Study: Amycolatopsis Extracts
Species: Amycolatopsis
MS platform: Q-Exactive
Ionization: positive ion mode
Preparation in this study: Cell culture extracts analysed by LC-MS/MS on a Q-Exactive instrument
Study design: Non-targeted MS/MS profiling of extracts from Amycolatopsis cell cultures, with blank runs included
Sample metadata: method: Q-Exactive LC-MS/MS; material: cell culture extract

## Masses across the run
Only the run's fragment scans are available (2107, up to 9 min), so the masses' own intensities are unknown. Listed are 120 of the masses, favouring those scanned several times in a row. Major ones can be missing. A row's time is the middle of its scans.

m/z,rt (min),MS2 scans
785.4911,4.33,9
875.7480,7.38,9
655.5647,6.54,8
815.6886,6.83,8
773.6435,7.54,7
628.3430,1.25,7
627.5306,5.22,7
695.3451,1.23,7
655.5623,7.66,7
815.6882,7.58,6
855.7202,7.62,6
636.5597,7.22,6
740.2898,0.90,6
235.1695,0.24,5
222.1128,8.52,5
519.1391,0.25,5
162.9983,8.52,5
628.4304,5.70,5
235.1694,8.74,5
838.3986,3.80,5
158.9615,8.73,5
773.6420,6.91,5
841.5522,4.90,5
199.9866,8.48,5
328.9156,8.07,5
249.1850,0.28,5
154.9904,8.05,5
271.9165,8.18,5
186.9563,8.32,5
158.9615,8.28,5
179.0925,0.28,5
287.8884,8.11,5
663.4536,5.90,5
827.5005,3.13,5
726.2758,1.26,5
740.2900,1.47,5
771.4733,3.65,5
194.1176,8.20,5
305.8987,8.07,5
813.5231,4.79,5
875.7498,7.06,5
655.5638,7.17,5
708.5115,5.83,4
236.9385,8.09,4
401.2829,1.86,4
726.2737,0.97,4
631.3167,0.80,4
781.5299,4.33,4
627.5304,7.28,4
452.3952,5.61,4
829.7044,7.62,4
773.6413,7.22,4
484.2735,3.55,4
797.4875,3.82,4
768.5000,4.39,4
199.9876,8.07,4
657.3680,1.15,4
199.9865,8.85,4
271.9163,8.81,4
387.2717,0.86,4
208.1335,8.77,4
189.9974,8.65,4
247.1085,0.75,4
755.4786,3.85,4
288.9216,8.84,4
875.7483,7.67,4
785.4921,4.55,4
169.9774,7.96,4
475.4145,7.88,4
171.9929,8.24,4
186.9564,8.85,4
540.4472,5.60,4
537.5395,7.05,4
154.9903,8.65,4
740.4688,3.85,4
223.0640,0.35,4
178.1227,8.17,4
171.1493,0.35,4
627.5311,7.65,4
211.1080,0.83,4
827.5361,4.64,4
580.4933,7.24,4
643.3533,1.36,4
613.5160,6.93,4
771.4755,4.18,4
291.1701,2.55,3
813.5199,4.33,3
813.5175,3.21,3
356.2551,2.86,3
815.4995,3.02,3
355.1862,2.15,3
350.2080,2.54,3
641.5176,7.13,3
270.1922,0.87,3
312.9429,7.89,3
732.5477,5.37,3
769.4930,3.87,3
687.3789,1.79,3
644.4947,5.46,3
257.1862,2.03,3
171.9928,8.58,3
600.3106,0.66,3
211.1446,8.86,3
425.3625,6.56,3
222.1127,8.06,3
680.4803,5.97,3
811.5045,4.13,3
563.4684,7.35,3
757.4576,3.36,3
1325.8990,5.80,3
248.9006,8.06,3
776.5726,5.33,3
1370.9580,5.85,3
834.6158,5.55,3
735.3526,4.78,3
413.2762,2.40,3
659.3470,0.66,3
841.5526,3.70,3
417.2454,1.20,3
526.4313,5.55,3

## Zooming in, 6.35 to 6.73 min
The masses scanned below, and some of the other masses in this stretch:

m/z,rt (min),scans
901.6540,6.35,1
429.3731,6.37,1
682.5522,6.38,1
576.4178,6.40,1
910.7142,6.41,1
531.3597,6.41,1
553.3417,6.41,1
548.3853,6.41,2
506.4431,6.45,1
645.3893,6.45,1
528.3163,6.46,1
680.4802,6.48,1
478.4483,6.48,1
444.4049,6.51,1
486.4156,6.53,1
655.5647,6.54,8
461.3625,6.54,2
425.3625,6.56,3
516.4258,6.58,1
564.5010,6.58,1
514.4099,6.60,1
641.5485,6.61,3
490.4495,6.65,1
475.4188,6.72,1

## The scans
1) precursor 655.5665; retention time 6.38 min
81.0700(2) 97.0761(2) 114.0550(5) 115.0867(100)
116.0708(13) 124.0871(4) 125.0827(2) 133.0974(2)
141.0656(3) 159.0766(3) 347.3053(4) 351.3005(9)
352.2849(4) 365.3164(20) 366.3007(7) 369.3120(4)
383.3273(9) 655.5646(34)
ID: C38H75N2O6+; most likely C38H74N2O6 as [M+H]+. No structure assigned. Likely class: Carboxylic acids and derivatives.
Possible structures for C38H74N2O6 [M+H]+ (probability):
- CC(C)CCCCCCCCCCCC(CC(=O)NC(CCCN)C(=O)O)OC(=O)CC(O)CCCCCCCCCCC(C)C (in silico) (0.09)
- CC(C)CCCCCCCCCCCC(O)CC(=O)NC(CCCNC(=O)CC(O)CCCCCCCCCCC(C)C)C(=O)O (in silico) (0.03)
- other (0.88)
Fragment ions:
- 114.0550 C5H8NO2+
- 115.0867 C5H11N2O+
- 116.0708 C5H10NO2+
- 347.3053 C22H39N2O+
- 351.3005 C21H39N2O2+
- 352.2849 C21H38NO3+
- 365.3164 C22H41N2O2+
- 366.3007 C22H40NO3+
- 369.3120 C21H41N2O3+
- 383.3273 C22H43N2O3+
- 655.5646 C38H75N2O6+ (precursor)

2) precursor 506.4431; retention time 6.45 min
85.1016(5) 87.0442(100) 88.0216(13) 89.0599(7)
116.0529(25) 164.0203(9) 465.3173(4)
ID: Fragments with one fitting formula: 89.0599 C4H9O2+, 87.0442 C4H7O2+, 85.1016 C6H13+. Tentative formulas, best first: C28H60NO6+ 0.12. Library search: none.

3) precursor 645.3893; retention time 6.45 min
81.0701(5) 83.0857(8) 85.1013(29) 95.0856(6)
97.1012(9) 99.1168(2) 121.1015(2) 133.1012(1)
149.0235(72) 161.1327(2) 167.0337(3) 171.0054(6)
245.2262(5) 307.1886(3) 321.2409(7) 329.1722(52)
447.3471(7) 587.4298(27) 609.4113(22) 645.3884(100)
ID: Neutral losses: HCl to 609.4113. Fragments with one fitting formula: 97.1012 C7H13+, 95.0856 C7H11+, 85.1013 C6H13+, 83.0857 C6H11+, 81.0701 C6H9+. Formula: undetermined. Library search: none.

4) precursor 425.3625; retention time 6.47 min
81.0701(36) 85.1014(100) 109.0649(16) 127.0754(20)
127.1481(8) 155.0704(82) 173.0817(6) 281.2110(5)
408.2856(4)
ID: Likely DINCH, CC(C)CCCCCCOC(=O)C1CCCCC1C(=O)OCCCCCCC(C)C (C26H48O4, [M+H]+). Likely class: Fatty Acyls.
Possible structures for C26H48O4 [M+H]+ (probability):
- DINCH, CC(C)CCCCCCOC(=O)C1CCCCC1C(=O)OCCCCCCC(C)C (0.82)
- dinonyl cyclohexane-1,2-dicarboxylate, CCCCCCCCCOC(=O)C1CCCCC1C(=O)OCCCCCCCCC (0.04)
- other (0.14)
Fragment ions:
- 81.0701 C6H9+
- 85.1014 C6H13+ (*CCCC(C)C)
- 109.0649 C7H9O+
- 127.0754 C7H11O2+
- 127.1481 C9H19+ (*CCCCCCC(C)C)
- 155.0704 C8H11O3+
- 173.0817 C8H13O4+
- 281.2110 C17H29O3+ (*C(=O)C1CCCCC1C(=O)OCCCCCCC(C)C)

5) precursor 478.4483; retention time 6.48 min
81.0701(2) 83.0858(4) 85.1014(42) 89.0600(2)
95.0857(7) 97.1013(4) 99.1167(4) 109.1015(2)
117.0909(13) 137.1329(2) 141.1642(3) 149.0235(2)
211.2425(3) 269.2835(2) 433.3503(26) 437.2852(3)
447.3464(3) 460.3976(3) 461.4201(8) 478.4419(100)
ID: Neutral losses: NH3 to 461.4201. Fragments with one fitting formula: 141.1642 C10H21+, 109.1015 C8H13+, 99.1167 C7H15+, 97.1013 C7H13+, 95.0857 C7H11+, 89.0600 C4H9O2+, 85.1014 C6H13+, 83.0858 C6H11+, 81.0701 C6H9+. Formula: undetermined. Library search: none.

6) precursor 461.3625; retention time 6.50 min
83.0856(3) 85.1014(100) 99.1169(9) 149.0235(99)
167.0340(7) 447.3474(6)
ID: C29H49O4+; most likely C29H48O4 as [M+H]+. No structure assigned.
Fragment ions:
- 85.1014 C6H13+
- 99.1169 C7H15+
- 149.0235 C8H5O3+
- 167.0340 C8H7O4+
- 447.3474 C28H47O4+ (CH2 lost)

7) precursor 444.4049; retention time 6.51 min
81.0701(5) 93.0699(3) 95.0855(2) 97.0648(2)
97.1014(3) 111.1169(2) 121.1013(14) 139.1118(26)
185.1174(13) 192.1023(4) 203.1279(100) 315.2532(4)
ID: C26H54NO4+; most likely C26H50O4 as [M+NH4]+. No structure assigned. Likely class: Fatty Acyls.
Possible structures for C26H50O4 [M+NH4]+ (probability):
- Dioctyl sebacate, CCCCCCCCOC(=O)CCCCCCCCC(=O)OCCCCCCCC (0.27)
- dioctan-3-yl decanedioate, CCCCCC(CC)OC(=O)CCCCCCCCC(=O)OC(CC)CCCCC (0.06)
- 10-O-octan-3-yl 1-O-octyl decanedioate, CCCCCCCCOC(=O)CCCCCCCCC(=O)OC(CC)CCCCC (0.05)
- bis (2ethylhexyl) sebacate, CCCCC(CC)COC(=O)CCCCCCCCC(=O)OCC(CC)CCCC (0.05)
- dioctan-2-yl decanedioate, CCCCCCC(C)OC(=O)CCCCCCCCC(=O)OC(C)CCCCCC (0.04)
- other (0.53)
Fragment ions:
- 81.0701 C6H9+
- 121.1013 C9H13+
- 139.1118 C9H15O+
- 185.1174 C10H17O3+
- 203.1279 C10H19O4+

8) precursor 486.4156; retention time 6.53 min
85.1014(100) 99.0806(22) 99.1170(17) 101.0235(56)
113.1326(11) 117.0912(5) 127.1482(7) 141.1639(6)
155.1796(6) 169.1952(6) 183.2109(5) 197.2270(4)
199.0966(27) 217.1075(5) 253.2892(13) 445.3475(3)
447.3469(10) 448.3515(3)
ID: C28H56NO5+; most likely C28H52O5 as [M+NH4]+. No structure assigned.
Fragment ions:
- 85.1014 C6H13+
- 99.0806 C6H11O+
- 99.1170 C7H15+
- 101.0235 C4H5O3+
- 113.1326 C8H17+
- 117.0912 C6H13O2+
- 127.1482 C9H19+
- 141.1639 C10H21+
- 155.1796 C11H23+
- 169.1952 C12H25+
- 183.2109 C13H27+
- 197.2270 C14H29+
- 199.0966 C10H15O4+
- 217.1075 C10H17O5+
- 253.2892 C18H37+

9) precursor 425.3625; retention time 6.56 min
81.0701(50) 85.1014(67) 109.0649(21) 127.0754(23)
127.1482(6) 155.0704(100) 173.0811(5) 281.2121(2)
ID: Likely DINCH, CC(C)CCCCCCOC(=O)C1CCCCC1C(=O)OCCCCCCC(C)C (C26H48O4, [M+H]+). Likely class: Fatty Acyls.
Possible structures for C26H48O4 [M+H]+ (probability):
- DINCH, CC(C)CCCCCCOC(=O)C1CCCCC1C(=O)OCCCCCCC(C)C (0.82)
- dinonyl cyclohexane-1,2-dicarboxylate, CCCCCCCCCOC(=O)C1CCCCC1C(=O)OCCCCCCCCC (0.04)
- other (0.14)
Fragment ions:
- 81.0701 C6H9+
- 85.1014 C6H13+ (*CCCC(C)C)
- 109.0649 C7H9O+
- 127.0754 C7H11O2+
- 127.1482 C9H19+ (*CCCCCCC(C)C)
- 155.0704 C8H11O3+
- 173.0811 C8H13O4+

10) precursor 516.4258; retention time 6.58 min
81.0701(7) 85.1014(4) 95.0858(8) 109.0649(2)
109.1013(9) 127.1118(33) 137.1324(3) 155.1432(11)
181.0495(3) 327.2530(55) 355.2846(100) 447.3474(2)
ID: C29H58NO6+; most likely C29H54O6 as [M+NH4]+. No structure assigned. Likely class: Glycerolipids.
Fragment ions:
- 81.0701 C6H9+
- 85.1014 C6H13+
- 95.0858 C7H11+
- 109.1013 C8H13+
- 127.1118 C8H15O+
- 155.1432 C10H19O+
- 327.2530 C19H35O4+ (C10H23NO2 lost)
- 355.2846 C21H39O4+ (C8H19NO2 lost)

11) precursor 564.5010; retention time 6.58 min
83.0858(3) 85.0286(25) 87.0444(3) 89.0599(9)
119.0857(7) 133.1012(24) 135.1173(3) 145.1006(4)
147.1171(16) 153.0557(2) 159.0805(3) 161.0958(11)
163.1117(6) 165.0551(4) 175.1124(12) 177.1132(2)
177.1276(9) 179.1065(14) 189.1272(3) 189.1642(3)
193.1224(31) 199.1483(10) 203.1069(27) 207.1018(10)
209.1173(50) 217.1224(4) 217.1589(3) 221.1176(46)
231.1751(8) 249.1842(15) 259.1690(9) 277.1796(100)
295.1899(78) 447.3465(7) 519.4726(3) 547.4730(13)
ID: C35H66NO4+; most likely C35H62O4 as [M+NH4]+. No structure assigned.
Fragment ions:
- 85.0286 C4H5O2+
- 119.0857 C9H11+
- 133.1012 C10H13+
- 147.1171 C11H15+
- 161.0958 C11H13O+
- 163.1117 C11H15O+
- 175.1124 C12H15O+
- 177.1276 C12H17O+
- 179.1065 C11H15O2+
- 193.1224 C12H17O2+
- 199.1483 C15H19+
- 203.1069 C13H15O2+
- 207.1018 C12H15O3+
- 209.1173 C12H17O3+
- 221.1176 C13H17O3+
- 231.1751 C16H23O+
- 249.1842 C16H25O2+
- 259.1690 C17H23O2+
- 277.1796 C17H25O3+
- 295.1899 C17H27O4+
- 547.4730 C35H63O4+ (NH3 lost)

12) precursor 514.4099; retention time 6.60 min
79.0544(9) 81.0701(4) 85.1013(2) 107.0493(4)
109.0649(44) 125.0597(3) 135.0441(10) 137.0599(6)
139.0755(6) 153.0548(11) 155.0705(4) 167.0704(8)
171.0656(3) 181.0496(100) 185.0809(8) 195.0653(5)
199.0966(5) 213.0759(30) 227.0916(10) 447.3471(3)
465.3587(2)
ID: C29H56NO6+; most likely C29H52O6 as [M+NH4]+. No structure assigned.
Fragment ions:
- 79.0544 C6H7+
- 81.0701 C6H9+
- 107.0493 C7H7O+
- 109.0649 C7H9O+
- 135.0441 C8H7O2+
- 137.0599 C8H9O2+
- 139.0755 C8H11O2+
- 153.0548 C8H9O3+
- 155.0705 C8H11O3+
- 167.0704 C9H11O3+
- 181.0496 C9H9O4+
- 185.0809 C9H13O4+
- 195.0653 C10H11O4+
- 199.0966 C10H15O4+
- 213.0759 C10H13O5+
- 227.0916 C11H15O5+

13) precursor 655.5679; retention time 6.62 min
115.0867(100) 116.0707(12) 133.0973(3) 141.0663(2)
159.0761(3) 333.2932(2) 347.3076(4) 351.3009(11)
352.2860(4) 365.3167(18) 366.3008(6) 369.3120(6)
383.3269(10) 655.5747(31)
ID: Fragments with one fitting formula: 116.0707 C5H10NO2+, 115.0867 C5H11N2O+. Formula: undetermined. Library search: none.

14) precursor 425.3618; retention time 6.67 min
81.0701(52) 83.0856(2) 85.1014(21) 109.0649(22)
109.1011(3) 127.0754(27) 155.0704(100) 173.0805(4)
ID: Likely DINCH, CC(C)CCCCCCOC(=O)C1CCCCC1C(=O)OCCCCCCC(C)C (C26H48O4, [M+H]+). Likely class: Fatty Acyls.
Possible structures for C26H48O4 [M+H]+ (probability):
- DINCH, CC(C)CCCCCCOC(=O)C1CCCCC1C(=O)OCCCCCCC(C)C (0.82)
- dinonyl cyclohexane-1,2-dicarboxylate, CCCCCCCCCOC(=O)C1CCCCC1C(=O)OCCCCCCCCC (0.04)
- other (0.14)
Fragment ions:
- 81.0701 C6H9+
- 85.1014 C6H13+ (*CCCC(C)C)
- 109.0649 C7H9O+
- 127.0754 C7H11O2+
- 155.0704 C8H11O3+

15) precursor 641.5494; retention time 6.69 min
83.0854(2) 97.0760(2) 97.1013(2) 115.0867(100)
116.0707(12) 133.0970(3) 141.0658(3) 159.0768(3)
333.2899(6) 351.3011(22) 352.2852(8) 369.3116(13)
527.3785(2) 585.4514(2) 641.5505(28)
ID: C37H73N2O6+; most likely C37H72N2O6 as [M+H]+. No structure assigned. This scan alone may not settle the call.
Possible structures for C37H72N2O6 [M+H]+ (probability):
- CCCCCCCCCCCCCC(O)CC(=O)OC(CCCCCCCCCCCCC)CC(=O)NC(CCCN)C(=O)O (in silico) (0.08)
- CC(C)CCCCCCCCCCC(O)CC(=O)OC(CCCCCCCCCCC(C)C)CC(=O)NC(CCCN)C(=O)O (in silico) (0.04)
- other (0.88)
Fragment ions:
- 115.0867 C5H11N2O+
- 116.0707 C5H10NO2+
- 333.2899 C21H37N2O+
- 351.3011 C21H39N2O2+
- 352.2852 C21H38NO3+
- 369.3116 C21H41N2O3+
- 641.5505 C37H73N2O6+ (precursor)

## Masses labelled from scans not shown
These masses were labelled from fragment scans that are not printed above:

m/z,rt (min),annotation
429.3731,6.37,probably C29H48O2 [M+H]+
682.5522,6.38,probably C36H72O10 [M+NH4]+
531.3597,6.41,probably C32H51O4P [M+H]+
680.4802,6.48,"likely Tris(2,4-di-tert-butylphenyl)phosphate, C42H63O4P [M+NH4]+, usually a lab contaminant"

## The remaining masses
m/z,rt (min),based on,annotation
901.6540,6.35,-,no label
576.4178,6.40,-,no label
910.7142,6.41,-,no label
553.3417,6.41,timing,probably [M+Na]+ of the molecule that gives 531.3597 (C32H51O4P)
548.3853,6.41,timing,probably [M+NH4]+ of the molecule that gives 531.3597 (C32H51O4P)
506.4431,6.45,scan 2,no label
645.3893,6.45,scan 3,no label
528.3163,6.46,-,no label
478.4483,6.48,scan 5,no label
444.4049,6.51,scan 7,probably C26H50O4 [M+NH4]+
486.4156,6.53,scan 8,probably C28H52O5 [M+NH4]+
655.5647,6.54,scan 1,probably C38H74N2O6 [M+H]+
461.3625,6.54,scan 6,probably C29H48O4 [M+H]+
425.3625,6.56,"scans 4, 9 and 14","likely DINCH, C26H48O4 [M+H]+, usually a lab contaminant"
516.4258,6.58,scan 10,probably C29H54O6 [M+NH4]+
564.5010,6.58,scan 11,probably C35H62O4 [M+NH4]+
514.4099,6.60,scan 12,probably C29H52O6 [M+NH4]+
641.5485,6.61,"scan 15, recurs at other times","probably C37H72N2O6 [M+H]+ (perhaps background, or a peak's tail)"
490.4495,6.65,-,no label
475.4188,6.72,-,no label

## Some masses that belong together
- At 6.41 min, 3 masses probably come from one molecule, C32H51O4P: 531.3597 [M+H]+, 553.3417 [M+Na]+ and 548.3853 [M+NH4]+.